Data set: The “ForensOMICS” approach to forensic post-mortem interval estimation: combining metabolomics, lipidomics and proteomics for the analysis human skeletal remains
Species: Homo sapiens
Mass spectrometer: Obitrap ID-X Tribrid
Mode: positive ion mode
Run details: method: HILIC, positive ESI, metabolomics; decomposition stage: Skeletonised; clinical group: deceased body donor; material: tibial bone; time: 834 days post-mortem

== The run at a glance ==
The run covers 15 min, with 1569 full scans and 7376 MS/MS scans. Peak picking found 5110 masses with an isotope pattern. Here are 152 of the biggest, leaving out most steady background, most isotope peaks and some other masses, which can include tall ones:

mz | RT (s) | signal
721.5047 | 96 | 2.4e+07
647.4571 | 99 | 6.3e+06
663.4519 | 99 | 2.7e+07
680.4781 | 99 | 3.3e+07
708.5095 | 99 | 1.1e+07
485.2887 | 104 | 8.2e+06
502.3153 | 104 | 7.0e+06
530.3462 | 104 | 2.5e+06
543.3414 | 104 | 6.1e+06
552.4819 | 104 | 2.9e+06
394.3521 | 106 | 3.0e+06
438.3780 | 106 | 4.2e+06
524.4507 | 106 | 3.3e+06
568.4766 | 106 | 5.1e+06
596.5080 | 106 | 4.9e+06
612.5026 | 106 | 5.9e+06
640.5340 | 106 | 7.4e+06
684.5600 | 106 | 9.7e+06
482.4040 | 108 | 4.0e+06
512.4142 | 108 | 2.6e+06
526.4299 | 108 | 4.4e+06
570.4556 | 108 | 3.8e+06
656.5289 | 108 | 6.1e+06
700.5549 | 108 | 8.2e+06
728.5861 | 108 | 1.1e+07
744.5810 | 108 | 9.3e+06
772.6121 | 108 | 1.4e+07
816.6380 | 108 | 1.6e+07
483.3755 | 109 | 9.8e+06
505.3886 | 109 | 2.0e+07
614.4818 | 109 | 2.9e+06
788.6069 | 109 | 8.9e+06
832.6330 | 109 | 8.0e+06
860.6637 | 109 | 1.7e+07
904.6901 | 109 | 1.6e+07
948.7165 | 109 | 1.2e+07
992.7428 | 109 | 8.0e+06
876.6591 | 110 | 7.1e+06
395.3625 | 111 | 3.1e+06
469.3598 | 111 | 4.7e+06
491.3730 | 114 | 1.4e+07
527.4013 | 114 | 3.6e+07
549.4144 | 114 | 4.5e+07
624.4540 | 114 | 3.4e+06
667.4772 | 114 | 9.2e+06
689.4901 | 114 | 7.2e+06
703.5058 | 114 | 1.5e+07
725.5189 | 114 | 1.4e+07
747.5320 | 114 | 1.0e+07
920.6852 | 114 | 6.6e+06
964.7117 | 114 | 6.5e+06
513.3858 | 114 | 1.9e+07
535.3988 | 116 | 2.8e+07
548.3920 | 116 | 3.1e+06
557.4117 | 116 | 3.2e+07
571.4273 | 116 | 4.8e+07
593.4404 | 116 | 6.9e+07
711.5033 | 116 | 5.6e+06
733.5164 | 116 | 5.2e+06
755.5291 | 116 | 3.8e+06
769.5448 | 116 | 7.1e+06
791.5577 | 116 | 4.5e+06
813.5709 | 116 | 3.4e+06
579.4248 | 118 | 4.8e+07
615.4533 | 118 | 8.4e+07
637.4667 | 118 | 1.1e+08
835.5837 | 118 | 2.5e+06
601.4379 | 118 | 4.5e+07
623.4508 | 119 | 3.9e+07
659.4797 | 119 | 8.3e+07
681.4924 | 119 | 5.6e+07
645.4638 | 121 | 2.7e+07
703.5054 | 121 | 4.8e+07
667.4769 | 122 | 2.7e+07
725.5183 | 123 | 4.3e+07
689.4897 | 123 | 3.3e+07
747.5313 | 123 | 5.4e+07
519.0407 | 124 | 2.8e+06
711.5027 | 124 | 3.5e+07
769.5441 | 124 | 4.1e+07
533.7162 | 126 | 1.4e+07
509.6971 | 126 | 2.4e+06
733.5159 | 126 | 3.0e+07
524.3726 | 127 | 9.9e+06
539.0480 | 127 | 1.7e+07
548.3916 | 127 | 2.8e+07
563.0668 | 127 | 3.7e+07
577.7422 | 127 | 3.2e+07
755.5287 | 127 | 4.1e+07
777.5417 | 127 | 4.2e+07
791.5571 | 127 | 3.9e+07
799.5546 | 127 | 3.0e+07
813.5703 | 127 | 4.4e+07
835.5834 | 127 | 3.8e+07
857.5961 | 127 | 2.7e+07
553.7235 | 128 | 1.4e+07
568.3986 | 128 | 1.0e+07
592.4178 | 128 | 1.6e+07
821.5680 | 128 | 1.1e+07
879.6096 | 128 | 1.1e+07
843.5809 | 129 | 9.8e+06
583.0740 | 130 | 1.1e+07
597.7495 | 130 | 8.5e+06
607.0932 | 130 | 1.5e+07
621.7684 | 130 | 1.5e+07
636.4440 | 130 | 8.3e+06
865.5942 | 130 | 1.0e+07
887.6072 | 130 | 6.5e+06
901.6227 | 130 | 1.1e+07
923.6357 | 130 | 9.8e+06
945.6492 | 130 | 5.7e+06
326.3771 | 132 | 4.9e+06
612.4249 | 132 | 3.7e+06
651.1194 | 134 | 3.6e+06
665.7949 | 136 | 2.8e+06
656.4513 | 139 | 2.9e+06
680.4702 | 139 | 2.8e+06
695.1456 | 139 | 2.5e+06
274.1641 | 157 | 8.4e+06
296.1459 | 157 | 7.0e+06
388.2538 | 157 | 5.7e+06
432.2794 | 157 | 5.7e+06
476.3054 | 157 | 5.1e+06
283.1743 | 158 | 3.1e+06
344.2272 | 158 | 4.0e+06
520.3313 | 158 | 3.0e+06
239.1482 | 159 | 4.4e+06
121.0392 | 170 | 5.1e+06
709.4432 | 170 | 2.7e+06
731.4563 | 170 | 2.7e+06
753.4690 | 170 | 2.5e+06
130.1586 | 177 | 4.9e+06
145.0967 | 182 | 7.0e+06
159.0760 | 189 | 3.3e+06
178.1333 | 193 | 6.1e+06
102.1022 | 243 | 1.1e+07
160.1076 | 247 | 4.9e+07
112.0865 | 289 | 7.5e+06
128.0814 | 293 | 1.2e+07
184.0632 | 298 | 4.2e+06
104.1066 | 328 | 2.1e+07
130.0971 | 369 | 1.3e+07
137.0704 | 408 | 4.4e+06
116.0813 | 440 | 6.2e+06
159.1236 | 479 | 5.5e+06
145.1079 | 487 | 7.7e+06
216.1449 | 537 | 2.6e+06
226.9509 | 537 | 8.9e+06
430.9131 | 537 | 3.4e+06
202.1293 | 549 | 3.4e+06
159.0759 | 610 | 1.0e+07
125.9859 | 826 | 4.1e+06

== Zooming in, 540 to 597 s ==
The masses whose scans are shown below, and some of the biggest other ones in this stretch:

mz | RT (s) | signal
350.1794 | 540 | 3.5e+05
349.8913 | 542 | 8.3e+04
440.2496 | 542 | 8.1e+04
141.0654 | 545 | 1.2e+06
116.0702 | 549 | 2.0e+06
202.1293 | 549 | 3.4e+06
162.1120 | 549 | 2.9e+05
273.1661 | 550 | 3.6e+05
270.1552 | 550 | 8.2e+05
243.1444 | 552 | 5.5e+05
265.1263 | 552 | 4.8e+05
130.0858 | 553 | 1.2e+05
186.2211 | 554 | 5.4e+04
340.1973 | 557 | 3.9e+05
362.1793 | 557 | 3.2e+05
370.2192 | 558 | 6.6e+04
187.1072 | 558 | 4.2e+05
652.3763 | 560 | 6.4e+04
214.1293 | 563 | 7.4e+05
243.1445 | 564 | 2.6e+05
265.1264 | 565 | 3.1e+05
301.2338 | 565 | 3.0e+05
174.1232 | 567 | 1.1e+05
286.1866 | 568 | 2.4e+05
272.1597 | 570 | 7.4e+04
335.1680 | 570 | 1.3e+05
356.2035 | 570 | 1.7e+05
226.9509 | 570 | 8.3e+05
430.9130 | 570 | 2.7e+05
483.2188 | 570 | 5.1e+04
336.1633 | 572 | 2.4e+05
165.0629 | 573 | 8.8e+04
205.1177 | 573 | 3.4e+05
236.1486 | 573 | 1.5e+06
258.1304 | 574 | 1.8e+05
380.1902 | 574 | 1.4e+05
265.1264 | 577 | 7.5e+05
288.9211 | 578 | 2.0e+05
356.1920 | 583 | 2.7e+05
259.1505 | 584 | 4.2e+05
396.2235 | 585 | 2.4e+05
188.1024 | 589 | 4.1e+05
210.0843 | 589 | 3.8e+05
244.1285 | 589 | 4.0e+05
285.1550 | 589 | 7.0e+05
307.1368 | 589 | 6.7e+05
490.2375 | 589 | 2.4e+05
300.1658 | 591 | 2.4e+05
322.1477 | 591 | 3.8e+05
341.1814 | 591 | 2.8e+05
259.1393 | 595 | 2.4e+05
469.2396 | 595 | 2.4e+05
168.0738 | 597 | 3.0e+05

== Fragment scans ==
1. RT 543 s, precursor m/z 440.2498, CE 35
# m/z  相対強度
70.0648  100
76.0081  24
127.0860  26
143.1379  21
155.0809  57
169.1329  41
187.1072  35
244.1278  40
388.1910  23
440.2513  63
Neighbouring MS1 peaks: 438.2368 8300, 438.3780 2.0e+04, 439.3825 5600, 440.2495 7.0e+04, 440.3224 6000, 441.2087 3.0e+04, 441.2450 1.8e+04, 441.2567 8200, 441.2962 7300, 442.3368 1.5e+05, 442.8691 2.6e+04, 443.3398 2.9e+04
Formula: undetermined. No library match.

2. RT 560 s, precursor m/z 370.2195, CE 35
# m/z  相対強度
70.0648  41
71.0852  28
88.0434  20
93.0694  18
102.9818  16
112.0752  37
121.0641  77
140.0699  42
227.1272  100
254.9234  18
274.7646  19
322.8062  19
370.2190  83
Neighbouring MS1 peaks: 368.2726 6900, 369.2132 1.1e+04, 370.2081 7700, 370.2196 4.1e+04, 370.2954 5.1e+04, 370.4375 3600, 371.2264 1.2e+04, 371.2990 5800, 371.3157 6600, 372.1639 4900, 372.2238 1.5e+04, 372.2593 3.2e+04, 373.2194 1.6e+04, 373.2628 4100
Formula: undetermined. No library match. The spectrum may be mixed.

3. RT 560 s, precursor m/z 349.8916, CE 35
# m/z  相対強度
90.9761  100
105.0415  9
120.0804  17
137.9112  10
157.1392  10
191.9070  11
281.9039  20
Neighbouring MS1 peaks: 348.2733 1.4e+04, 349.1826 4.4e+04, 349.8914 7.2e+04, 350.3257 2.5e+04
Likely inorganic or metal-containing ion.

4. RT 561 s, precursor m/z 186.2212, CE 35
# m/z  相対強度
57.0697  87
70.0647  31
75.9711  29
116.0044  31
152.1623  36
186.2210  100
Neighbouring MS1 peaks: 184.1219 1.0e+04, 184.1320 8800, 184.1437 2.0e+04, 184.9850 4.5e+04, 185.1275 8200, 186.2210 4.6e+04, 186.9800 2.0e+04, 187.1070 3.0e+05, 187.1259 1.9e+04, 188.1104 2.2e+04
The ion is C12H28N+.

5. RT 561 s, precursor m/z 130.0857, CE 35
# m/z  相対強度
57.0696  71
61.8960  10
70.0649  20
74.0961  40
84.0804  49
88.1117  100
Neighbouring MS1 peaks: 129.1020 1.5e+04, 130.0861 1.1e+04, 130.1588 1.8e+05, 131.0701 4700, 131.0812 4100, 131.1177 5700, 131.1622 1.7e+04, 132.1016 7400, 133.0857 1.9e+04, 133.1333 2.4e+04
Ion C6H12NO2+, likely [M+H]+ of C6H11NO2; structure open. This scan alone may not settle the call. The spectrum may be mixed.
Chance of each structure for C6H11NO2 [M+H]+: 4% 2-iminohexanoic acid, CCCCC(=N)C(=O)O | 3% 2-imino-3-methylpentanoic acid, CCC(C)C(=N)C(=O)O | 3% Pipecolic acid, O=C(O)C1CCCCN1 | 90% none of these
Assigned peaks: 84.0804 C5H10N+ (CH2O2 lost) | 74.0961 C4H12N+ (C2O2 lost) | 70.0649 C4H8N+ (C2H4O2 lost) | 57.0696 C4H9+ (C2H3NO2 lost)

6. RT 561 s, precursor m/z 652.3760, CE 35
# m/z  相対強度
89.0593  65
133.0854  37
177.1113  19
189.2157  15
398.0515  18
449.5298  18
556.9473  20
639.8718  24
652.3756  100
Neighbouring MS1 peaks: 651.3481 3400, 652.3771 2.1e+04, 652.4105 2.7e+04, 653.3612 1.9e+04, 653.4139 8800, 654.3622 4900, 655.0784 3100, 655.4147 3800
Formula: undetermined. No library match. The spectrum may be mixed.

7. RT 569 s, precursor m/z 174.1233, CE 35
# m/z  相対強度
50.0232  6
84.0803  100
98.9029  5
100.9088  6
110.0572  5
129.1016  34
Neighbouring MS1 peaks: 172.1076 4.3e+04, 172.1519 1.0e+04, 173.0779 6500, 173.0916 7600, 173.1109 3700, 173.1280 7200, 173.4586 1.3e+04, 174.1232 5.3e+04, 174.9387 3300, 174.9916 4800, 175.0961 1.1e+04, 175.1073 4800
Ion C7H16N3O2+, likely [M+H]+ of C7H15N3O2; structure open. Class: Carboxylic acids and derivatives.
Chance of each structure for C7H15N3O2 [M+H]+: 11% 6-amino-2-formamidohexanamide, NCCCCC(NC=O)C(N)=O | 89% none of these
Assigned peaks: 129.1016 C6H13N2O+ (CH3NO lost) | 84.0803 C5H10N+ (C2H6N2O2 lost)

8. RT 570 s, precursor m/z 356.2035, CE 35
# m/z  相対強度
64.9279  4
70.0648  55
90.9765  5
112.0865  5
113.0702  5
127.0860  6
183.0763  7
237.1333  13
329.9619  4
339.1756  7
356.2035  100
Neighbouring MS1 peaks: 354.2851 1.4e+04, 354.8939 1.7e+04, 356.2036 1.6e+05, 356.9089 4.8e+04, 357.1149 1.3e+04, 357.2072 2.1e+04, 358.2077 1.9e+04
Ion formula probably C14H26N7O4+.
Chance of each structure for C14H25N7O4 [M+H]+: 8% N=C(N)NCCCC(NC(=O)C1CCCN1C=O)C(=O)NCC(N)=O (in silico) | 5% N=C(N)NCCCC(NC(=O)C1CCCN1C(=O)CNC=O)C(N)=O (in silico) | 87% none of these
Assigned peaks: 356.2035 C14H26N7O4+ precursor | 339.1756 C14H23N6O4+ (NH3 lost) | 237.1333 C11H17N4O2+ (C3H9N3O2 lost) | 183.0763 C8H11N2O3+ (C6H15N5O lost) | 127.0860 C6H11N2O+ | 113.0702 C5H9N2O+ | 112.0865 C5H10N3+ | 70.0648 C4H8N+

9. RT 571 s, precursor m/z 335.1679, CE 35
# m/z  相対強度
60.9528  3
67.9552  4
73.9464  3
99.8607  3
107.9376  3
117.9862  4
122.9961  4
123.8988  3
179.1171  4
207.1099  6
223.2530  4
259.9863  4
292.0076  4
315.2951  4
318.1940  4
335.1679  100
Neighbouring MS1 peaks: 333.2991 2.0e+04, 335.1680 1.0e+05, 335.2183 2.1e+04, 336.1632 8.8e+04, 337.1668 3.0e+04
Ion formula probably C14H24N4NaO4+. This scan alone may not settle the call.

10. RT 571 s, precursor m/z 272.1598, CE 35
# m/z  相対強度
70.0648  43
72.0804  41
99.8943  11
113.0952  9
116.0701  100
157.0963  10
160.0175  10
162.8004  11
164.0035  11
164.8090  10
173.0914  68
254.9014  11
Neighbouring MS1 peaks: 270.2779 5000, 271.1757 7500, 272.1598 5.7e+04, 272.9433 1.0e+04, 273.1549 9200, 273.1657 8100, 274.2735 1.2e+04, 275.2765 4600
Tentatively Val-Gly-Pro, CC(C)C(N)C(=O)NCC(=O)N1CCCC1C(=O)O or a related isomer (C12H21N3O4, [M+H]+). Class: Polypeptides.
Assigned peaks: 173.0914 C7H13N2O3+ (C5H9NO lost) | 157.0963 C7H13N2O2+ (C5H9NO2 lost) | 116.0701 C5H10NO2+ (C7H12N2O2 lost) | 113.0952 C7H13O+ (C5H9N3O3 lost) | 72.0804 C4H10N+ | 70.0648 C4H8N+

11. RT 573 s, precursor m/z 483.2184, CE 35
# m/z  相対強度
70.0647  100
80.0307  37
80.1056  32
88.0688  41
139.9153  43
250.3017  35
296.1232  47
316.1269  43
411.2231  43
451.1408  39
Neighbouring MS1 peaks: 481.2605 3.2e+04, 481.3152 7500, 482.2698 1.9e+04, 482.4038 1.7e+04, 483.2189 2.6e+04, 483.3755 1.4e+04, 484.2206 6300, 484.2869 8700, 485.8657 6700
Ion formula probably C20H31N6O8+. This ion alone may not settle the call.
Assigned peaks: 411.2231 C19H31N4O6+ (CN2O2 lost) | 316.1269 C16H18N3O4+ (C4H13N3O4 lost) | 296.1232 C13H18N3O5+ (C7H13N3O3 lost) | 70.0647 C4H8N+

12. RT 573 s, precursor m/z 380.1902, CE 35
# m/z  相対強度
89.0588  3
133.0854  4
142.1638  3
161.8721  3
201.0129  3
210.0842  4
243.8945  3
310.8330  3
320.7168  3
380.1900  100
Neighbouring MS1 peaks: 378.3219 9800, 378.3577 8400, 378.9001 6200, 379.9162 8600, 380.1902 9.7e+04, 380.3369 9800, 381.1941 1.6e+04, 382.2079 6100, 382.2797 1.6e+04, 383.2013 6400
Ion formula probably C15H27N5NaO5+. This ion alone may not settle the call.

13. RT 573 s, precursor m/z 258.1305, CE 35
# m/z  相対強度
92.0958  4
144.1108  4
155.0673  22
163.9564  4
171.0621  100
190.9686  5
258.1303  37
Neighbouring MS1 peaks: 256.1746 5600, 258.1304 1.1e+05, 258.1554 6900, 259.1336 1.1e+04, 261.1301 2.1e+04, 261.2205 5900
Ion formula probably C10H21NNaO5+.
Assigned peaks: 258.1303 C10H21NNaO5+ precursor | 171.0621 C6H12NaO4+ (C4H9NO lost) | 155.0673 C6H12NaO3+ (C4H9NO2 lost)

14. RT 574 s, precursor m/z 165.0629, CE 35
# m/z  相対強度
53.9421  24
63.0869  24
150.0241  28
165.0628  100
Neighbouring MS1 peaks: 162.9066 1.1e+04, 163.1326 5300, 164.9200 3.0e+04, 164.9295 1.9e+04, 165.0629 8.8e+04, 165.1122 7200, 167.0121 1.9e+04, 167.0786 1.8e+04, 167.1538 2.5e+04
Ion formula probably C6H10N2NaO2+. This scan alone may not settle the call.

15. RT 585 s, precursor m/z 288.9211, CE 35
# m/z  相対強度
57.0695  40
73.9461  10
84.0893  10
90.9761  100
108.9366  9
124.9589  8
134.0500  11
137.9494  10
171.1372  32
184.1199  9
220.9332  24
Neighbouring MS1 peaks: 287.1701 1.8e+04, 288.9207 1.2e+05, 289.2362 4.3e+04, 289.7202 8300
Formula: undetermined. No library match.

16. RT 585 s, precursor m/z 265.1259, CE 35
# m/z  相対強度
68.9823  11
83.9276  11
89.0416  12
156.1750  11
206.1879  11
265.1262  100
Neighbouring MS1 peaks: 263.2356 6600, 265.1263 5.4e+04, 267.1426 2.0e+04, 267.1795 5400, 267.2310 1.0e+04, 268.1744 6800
Ion formula probably C10H18N4NaO3+. This scan alone may not settle the call.

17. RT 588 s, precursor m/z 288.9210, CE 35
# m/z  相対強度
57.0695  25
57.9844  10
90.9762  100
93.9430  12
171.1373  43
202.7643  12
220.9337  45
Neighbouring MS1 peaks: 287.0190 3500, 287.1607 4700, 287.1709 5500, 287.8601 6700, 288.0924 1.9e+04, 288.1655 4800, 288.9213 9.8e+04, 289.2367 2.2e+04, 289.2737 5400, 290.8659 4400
Formula: undetermined. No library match.

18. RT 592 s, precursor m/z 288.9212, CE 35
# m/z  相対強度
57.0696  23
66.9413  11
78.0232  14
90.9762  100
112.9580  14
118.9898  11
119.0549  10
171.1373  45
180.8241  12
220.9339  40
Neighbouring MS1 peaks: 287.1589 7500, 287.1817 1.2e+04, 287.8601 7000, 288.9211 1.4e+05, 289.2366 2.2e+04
Formula: undetermined. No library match.

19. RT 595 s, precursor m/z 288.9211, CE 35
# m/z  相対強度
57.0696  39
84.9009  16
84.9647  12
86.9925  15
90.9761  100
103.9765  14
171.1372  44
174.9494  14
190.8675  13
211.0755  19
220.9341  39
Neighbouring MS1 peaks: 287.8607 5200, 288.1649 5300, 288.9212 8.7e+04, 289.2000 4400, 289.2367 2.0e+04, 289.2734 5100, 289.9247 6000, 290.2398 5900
Formula: undetermined. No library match.

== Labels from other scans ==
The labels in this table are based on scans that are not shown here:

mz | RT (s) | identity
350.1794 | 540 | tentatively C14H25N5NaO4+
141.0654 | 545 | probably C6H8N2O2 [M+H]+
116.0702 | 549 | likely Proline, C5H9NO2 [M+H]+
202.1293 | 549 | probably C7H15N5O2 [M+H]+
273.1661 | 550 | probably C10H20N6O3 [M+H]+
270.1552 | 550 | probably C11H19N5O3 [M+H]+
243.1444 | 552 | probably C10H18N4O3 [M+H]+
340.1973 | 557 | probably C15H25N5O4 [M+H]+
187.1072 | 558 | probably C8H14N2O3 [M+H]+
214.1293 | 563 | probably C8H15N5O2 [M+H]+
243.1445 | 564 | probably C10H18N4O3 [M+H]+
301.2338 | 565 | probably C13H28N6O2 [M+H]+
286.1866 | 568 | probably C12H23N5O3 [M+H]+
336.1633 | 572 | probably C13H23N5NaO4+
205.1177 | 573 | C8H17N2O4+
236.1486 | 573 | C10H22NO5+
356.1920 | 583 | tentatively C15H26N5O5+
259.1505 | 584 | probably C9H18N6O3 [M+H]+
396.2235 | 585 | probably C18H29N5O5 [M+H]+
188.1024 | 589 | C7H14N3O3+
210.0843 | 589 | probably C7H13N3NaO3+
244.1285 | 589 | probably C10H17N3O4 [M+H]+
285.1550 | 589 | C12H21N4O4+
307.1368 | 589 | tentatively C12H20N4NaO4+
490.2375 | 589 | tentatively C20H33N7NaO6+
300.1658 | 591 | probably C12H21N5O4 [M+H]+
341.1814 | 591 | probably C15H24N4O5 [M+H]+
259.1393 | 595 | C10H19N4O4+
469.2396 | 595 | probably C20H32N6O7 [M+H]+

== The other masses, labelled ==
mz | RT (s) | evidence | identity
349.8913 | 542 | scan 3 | probably an inorganic or metal-containing ion
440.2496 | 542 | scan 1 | unknown
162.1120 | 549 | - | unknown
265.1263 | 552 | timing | probably [M+Na]+ of the molecule that gives 243.1444 (C10H18N4O3)
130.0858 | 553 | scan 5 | probably C6H11NO2 [M+H]+ (the spectrum may be mixed)
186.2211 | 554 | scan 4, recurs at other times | probably C12H28N+ (perhaps background, or a peak's tail)
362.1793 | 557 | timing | probably [M+Na]+ of the molecule that gives 340.1973 (C15H25N5O4)
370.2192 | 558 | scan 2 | unknown
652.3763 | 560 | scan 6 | unknown
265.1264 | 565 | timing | probably [M+Na]+ of the molecule that gives 243.1445 (C10H18N4O3)
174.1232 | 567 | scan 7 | probably C7H15N3O2 [M+H]+
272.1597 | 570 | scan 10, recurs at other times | tentatively Val-Gly-Pro or an isomer, C12H21N3O4 [M+H]+ (perhaps background, or a peak's tail)
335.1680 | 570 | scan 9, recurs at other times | tentatively C14H24N4NaO4+ (perhaps background, or a peak's tail)
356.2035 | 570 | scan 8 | tentatively C14H26N7O4+
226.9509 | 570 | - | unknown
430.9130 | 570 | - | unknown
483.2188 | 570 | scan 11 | tentatively C20H31N6O8+
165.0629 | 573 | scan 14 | tentatively C6H10N2NaO2+
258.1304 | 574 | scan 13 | tentatively C10H21NNaO5+
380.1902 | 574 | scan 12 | tentatively C15H27N5NaO5+
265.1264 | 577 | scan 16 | tentatively C10H18N4NaO3+
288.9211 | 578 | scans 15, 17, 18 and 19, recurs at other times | unknown (perhaps background, or a peak's tail)
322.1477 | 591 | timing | probably [M+Na]+ of the molecule that gives 300.1658 (C12H21N5O4)
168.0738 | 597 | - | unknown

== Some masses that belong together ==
- At 552 s, 2 masses probably come from one molecule, C10H18N4O3: 243.1444 [M+H]+ and 265.1263 [M+Na]+.
- At 557 s, 2 masses probably come from one molecule, C15H25N5O4: 340.1973 [M+H]+ and 362.1793 [M+Na]+.
- At 564 s, 2 masses probably come from one molecule, C10H18N4O3: 243.1445 [M+H]+ and 265.1264 [M+Na]+.
- At 591 s, 2 masses probably come from one molecule, C12H21N5O4: 300.1658 [M+H]+ and 322.1477 [M+Na]+.